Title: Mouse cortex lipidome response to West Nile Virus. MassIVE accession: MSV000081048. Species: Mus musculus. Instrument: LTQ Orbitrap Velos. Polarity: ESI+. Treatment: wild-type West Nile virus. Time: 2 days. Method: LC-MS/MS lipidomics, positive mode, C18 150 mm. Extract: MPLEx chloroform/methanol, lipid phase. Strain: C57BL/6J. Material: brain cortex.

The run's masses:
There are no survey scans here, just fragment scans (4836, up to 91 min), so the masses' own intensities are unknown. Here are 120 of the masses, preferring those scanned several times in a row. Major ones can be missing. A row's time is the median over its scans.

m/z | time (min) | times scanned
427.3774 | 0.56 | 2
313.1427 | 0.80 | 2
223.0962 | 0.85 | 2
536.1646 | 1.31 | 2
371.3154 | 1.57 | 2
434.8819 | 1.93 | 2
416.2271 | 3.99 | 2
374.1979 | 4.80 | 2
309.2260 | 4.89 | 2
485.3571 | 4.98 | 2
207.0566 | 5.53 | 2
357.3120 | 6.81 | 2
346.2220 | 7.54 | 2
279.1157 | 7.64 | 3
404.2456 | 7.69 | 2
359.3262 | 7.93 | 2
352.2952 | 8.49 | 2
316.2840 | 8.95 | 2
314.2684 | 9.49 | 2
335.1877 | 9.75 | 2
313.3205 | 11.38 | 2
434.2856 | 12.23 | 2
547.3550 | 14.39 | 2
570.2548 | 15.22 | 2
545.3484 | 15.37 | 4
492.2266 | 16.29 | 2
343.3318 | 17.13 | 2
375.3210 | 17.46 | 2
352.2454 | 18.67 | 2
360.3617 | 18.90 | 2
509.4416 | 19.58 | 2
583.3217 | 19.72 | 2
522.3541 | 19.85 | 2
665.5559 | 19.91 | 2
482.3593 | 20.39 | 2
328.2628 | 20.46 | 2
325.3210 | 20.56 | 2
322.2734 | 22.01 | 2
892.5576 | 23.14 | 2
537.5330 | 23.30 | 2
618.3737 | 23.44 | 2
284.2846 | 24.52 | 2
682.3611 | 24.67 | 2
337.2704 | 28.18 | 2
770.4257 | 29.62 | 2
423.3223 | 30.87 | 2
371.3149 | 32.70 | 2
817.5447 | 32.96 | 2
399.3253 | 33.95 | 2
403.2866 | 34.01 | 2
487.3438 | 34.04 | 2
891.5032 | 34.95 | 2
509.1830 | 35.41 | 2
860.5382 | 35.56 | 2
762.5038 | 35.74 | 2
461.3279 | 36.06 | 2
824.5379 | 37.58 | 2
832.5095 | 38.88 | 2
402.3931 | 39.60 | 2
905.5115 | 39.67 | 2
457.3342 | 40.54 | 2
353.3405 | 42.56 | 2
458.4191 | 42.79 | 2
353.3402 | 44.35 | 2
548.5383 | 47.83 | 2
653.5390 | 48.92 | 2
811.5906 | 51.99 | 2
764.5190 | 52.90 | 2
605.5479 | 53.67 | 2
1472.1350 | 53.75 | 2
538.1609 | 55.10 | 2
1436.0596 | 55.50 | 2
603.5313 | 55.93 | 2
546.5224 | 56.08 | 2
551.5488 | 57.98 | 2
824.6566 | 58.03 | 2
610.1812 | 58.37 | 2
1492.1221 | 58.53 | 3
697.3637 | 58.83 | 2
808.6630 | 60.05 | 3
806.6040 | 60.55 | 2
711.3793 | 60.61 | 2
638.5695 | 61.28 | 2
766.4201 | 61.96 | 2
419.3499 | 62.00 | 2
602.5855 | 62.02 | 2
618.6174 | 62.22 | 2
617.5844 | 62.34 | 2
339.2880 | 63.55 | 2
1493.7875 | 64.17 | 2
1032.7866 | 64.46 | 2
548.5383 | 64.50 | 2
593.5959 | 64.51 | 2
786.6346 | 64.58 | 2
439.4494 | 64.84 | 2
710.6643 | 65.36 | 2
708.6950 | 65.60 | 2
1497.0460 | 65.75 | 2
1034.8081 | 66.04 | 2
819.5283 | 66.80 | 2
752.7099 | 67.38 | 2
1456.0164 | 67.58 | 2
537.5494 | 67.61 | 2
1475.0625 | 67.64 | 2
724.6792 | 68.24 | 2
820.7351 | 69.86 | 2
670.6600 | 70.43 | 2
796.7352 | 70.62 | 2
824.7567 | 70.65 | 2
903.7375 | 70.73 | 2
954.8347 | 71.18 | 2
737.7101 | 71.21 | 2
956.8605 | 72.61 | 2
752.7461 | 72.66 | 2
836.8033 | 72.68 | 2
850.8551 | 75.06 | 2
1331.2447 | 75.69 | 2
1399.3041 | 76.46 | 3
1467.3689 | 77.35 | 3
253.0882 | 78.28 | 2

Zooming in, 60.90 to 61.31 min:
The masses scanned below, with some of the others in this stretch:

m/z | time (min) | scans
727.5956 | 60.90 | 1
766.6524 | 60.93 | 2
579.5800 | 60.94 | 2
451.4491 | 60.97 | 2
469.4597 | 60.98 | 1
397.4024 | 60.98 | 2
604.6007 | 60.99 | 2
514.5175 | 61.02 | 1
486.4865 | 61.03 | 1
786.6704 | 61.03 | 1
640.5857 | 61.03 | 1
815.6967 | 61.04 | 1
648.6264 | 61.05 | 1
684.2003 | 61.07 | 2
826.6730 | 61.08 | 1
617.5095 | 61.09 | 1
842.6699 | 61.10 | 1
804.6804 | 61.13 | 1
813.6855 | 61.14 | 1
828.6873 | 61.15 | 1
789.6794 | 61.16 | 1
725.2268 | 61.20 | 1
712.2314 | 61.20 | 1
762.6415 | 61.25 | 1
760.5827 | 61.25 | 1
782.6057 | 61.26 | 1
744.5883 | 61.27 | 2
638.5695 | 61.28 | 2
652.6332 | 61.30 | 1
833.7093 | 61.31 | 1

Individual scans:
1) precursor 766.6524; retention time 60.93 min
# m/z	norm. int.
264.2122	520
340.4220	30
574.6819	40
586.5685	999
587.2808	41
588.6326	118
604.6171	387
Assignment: Probably HexCer 40:1;O2, C46H89NO8, as [M+H-H2O]+. A better scan would help confirm this.
Assigned peaks: 586.5685 = C40H74O2+•

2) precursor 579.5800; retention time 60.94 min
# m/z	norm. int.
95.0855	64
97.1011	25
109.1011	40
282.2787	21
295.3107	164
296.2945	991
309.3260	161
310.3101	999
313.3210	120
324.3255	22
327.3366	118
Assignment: [M+H]+ of C37H74N2O2; probably N-[2-(heptadecanoylamino)ethyl]octadecanamide, CCCCCCCCCCCCCCCCCC(=O)NCCNC(=O)CCCCCCCCCCCCCCCC or a near isomer.
Assigned peaks: 95.0855 = C7H11+; 295.3107 = C19H39N2+; 296.2945 = C19H38NO+; 309.3260 = C20H41N2+; 310.3101 = C20H40NO+; 313.3210 = C19H41N2O+; 327.3366 = C20H43N2O+

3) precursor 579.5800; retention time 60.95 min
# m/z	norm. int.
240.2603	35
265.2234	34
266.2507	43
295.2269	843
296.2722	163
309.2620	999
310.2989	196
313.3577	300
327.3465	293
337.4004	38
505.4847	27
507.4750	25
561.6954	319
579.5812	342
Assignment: The ion is C37H75N2O2+. A better scan would help confirm this.

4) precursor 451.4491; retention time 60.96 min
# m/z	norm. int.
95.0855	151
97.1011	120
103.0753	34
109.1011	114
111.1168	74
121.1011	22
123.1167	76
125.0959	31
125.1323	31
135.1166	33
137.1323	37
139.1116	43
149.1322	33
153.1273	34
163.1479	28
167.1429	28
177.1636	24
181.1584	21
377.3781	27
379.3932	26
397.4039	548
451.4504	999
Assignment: Candidate ion formulas, none certain: C30H59O2+ 0.88. Under C30H59O2+: peaks explained: 397.4039 C26H53O2+, 379.3932 C26H51O+, 377.3781 C26H49O+, 177.1636 C13H21+, 167.1429 C11H19O+, 163.1479 C12H19+, 153.1273 C10H17O+, 149.1322 C11H17+, 139.1116 C9H15O+, 137.1323 C10H17+, 135.1166 C10H15+, 125.1323 C9H17+, 125.0959 C8H13O+, 123.1167 C9H15+, 121.1011 C9H13+, 111.1168 C8H15+, 109.1011 C8H13+, 103.0753 C5H11O2+, 97.1011 C7H13+, 95.0855 C7H11+.

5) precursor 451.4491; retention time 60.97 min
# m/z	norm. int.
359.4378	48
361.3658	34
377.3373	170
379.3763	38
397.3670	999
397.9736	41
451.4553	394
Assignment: Best ion formula, uncertain: C30H59O2+. Another ion of the same compound would help confirm this. Much of the strong signal is not assigned to this ion.

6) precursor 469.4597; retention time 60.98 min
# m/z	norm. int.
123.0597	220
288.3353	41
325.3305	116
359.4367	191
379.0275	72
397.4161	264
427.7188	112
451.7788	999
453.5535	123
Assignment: Best ion formula, uncertain: C30H61O3+. A better scan would help confirm this.

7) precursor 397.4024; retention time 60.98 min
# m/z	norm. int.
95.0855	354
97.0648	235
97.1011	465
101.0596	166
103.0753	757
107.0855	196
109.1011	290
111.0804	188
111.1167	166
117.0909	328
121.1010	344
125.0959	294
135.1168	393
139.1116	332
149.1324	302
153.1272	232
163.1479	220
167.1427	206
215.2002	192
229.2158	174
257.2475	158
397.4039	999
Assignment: Best ion formula, uncertain: C26H53O2+.
Assigned peaks: 95.0855 = C7H11+; 97.0648 = C6H9O+; 97.1011 = C7H13+; 101.0596 = C5H9O2+; 103.0753 = C5H11O2+; 107.0855 = C8H11+; 109.1011 = C8H13+; 111.0804 = C7H11O+; 111.1167 = C8H15+; 117.0909 = C6H13O2+; 121.1010 = C9H13+; 125.0959 = C8H13O+; 135.1168 = C10H15+; 139.1116 = C9H15O+; 149.1324 = C11H17+; 153.1272 = C10H17O+; 163.1479 = C12H19+; 167.1427 = C11H19O+; 215.2002 = C13H27O2+; 229.2158 = C14H29O2+; 257.2475 = C16H33O2+; 397.4039 = precursor

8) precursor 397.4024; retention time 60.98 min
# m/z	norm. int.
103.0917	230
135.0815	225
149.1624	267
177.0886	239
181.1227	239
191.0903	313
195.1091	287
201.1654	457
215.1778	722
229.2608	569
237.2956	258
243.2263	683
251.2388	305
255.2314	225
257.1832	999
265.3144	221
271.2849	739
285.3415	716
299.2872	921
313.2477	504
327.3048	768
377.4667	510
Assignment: Best ion formula, uncertain: C26H53O2+. Much of the strong signal is not assigned to this ion.

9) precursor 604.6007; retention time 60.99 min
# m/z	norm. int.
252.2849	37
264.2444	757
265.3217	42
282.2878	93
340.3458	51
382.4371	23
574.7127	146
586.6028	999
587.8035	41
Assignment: The ion is C40H78NO2+. A better scan would help confirm this. Much of the strong signal is not assigned to this ion.

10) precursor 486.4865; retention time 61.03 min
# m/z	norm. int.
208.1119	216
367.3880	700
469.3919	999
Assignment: Best ion formula, uncertain: C30H64NO3+.

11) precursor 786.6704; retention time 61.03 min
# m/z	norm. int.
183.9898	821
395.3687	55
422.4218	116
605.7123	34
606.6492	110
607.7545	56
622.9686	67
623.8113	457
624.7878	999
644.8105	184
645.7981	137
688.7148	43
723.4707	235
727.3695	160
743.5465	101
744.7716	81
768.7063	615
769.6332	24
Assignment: Best ion formula, uncertain: C46H90NO8+. What was isolated is the M+2 isotope of that ion.

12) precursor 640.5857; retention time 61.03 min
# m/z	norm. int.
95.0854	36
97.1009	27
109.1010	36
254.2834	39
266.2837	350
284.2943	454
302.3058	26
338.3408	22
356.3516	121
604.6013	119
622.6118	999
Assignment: The ion is C39H78NO5+. Much of the strong signal is not assigned to this ion.

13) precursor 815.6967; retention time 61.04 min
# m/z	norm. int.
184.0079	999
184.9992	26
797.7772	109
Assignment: Best ion formula, uncertain: C47H96N2O6P+.

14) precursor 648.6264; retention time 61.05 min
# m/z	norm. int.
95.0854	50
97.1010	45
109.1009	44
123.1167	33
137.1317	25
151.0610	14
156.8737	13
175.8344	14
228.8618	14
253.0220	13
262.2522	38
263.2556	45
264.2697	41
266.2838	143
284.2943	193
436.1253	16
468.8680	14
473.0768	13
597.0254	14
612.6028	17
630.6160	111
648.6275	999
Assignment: Likely formula C42H81NO3 ([M+H]+, ion C42H82NO3+). Likely class: Sphingolipids.
Assigned peaks: 95.0854 = C7H11+; 97.1010 = C7H13+; 109.1009 = C8H13+; 123.1167 = C9H15+; 137.1317 = C10H17+; 262.2522 = C18H32N+; 266.2838 = C18H36N+; 284.2943 = C18H38NO+; 630.6160 = C42H80NO2+ (H2O lost); 648.6275 = precursor

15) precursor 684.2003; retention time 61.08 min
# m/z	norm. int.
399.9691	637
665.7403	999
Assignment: Likely siloxane background ion. A better scan would help confirm this.

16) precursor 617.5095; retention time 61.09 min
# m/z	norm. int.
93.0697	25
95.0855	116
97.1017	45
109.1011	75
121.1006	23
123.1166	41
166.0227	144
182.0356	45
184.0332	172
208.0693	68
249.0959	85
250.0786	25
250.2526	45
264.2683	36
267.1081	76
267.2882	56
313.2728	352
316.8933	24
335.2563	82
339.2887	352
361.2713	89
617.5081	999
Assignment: Likely formula C37H70O5 ([M+Na]+, ion C37H70NaO5+).
Assigned peaks: 93.0697 = C7H9+; 95.0855 = C7H11+; 97.1017 = C7H13+; 109.1011 = C8H13+; 121.1006 = C9H13+; 123.1166 = C9H15+; 313.2728 = C19H37O3+; 339.2887 = C21H39O3+; 361.2713 = C21H38NaO3+; 617.5081 = precursor

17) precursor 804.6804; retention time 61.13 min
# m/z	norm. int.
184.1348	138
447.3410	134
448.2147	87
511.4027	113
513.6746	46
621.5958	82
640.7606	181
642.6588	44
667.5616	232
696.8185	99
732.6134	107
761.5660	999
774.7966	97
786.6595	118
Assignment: Best ion formula, uncertain: C46H95NO7P+. A better scan would help confirm this.

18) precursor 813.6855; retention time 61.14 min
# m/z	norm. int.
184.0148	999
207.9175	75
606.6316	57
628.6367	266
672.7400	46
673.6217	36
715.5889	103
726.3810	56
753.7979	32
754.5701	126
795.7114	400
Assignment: Best ion formula, uncertain: C47H94N2O6P+. A better scan would help confirm this.
Assigned peaks: 184.0148 = C7H7NO3P+; 628.6367 = C43H82NO+; 715.5889 = C44H80N2O3P+

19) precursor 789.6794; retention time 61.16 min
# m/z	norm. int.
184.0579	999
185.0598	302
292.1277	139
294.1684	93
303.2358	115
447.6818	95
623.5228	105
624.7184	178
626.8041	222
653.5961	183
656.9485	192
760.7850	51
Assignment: Best ion formula, uncertain: C45H94N2O6P+. A better scan would help confirm this.

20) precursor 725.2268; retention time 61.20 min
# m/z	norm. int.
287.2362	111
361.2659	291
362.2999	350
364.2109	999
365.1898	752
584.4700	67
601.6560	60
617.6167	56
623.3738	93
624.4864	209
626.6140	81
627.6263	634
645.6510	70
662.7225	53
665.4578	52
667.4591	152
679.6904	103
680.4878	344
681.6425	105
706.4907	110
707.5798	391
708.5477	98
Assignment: Best ion formula, uncertain: C33H41O18+. A better scan would help confirm this.

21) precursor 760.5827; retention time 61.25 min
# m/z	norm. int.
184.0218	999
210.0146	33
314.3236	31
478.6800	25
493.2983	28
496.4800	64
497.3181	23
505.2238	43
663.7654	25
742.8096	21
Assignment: Best ion formula, uncertain: C42H83NO8P+.

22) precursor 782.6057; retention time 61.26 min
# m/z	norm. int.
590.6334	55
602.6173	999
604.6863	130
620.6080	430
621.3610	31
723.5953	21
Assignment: Best ion formula, uncertain: C45H85NO7P+. A better scan would help confirm this.

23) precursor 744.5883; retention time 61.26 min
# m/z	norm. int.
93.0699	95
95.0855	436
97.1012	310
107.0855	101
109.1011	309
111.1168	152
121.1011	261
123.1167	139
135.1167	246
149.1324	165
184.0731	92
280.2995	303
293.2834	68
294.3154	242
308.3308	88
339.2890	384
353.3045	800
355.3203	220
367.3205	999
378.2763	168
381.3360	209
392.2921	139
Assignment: Likely formula C42H82NO7P ([M+H]+, ion C42H83NO7P+).
Assigned peaks: 93.0699 = C7H9+; 95.0855 = C7H11+; 97.1012 = C7H13+; 107.0855 = C8H11+; 109.1011 = C8H13+; 111.1168 = C8H15+; 121.1011 = C9H13+; 123.1167 = C9H15+; 135.1167 = C10H15+; 149.1324 = C11H17+; 184.0731 = C5H15NO4P+; 280.2995 = C19H38N+; 293.2834 = C20H37O+; 294.3154 = C20H40N+; 308.3308 = C21H42N+; 339.2890 = C21H39O3+; 353.3045 = C22H41O3+; 355.3203 = C22H43O3+; 367.3205 = C23H43O3+; 378.2763 = C19H41NO4P+; 381.3360 = C24H45O3+; 392.2921 = C20H43NO4P+

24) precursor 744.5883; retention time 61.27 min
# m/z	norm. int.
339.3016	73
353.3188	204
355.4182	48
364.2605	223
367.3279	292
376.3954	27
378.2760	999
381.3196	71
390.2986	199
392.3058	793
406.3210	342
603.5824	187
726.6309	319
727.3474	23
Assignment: Best ion formula, uncertain: C42H83NO7P+. Likely class: Glycerophospholipids.
Assigned peaks: 353.3188 = C26H41+; 364.2605 = C18H39NO4P+; 378.2760 = C19H41NO4P+; 390.2986 = C24H40NO3+; 603.5824 = C37H80O3P+

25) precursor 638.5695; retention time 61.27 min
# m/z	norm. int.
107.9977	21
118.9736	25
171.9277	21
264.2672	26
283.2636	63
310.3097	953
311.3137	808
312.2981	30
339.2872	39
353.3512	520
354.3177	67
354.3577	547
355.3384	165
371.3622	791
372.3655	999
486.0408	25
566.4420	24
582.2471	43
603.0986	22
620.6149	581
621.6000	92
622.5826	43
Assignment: Best ion formula, uncertain: C39H76NO5+.

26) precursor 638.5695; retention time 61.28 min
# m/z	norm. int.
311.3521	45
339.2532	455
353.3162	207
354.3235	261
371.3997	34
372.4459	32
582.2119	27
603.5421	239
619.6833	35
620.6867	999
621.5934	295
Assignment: Best ion formula, uncertain: C39H76NO5+. Much of the strong signal is not assigned to this ion.

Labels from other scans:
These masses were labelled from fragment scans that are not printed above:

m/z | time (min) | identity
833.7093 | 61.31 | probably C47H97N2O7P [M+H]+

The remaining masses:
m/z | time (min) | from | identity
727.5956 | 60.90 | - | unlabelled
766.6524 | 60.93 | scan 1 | likely HexCer 40:1;O2, C46H89NO8 [M+H-H2O]+
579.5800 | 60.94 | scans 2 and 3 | likely N-[2-(heptadecanoylamino)ethyl]octadecanamide or an isomer, C37H74N2O2 [M+H]+, usually a lab contaminant
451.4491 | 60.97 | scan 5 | tentatively C30H59O2+ (the spectrum may be mixed)
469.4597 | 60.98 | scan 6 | tentatively C30H61O3+
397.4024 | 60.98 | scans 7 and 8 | tentatively C26H53O2+
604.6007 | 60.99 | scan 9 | probably C40H78NO2+ (the spectrum may be mixed)
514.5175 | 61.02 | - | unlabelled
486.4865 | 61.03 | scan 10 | tentatively C30H64NO3+
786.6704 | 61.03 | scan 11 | perhaps an isotope peak of C46H90NO8+
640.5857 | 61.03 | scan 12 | probably C39H78NO5+ (the spectrum may be mixed)
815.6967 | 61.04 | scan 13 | tentatively C47H96N2O6P+
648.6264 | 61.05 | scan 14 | probably C42H81NO3 [M+H]+
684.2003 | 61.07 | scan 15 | probably a siloxane background ion
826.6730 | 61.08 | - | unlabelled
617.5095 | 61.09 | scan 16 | probably C37H70O5 [M+Na]+
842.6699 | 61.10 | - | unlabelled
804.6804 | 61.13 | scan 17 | tentatively C46H95NO7P+
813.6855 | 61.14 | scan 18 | tentatively C47H94N2O6P+
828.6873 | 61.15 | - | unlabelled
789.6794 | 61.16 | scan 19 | tentatively C45H94N2O6P+
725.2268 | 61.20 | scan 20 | tentatively C33H41O18+
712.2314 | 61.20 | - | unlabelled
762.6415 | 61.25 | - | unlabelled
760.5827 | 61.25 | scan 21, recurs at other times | tentatively C42H83NO8P+ (perhaps background, or a peak's tail)
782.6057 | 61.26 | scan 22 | tentatively C45H85NO7P+
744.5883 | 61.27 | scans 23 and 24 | probably C42H82NO7P [M+H]+
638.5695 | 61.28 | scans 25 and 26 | tentatively C39H76NO5+
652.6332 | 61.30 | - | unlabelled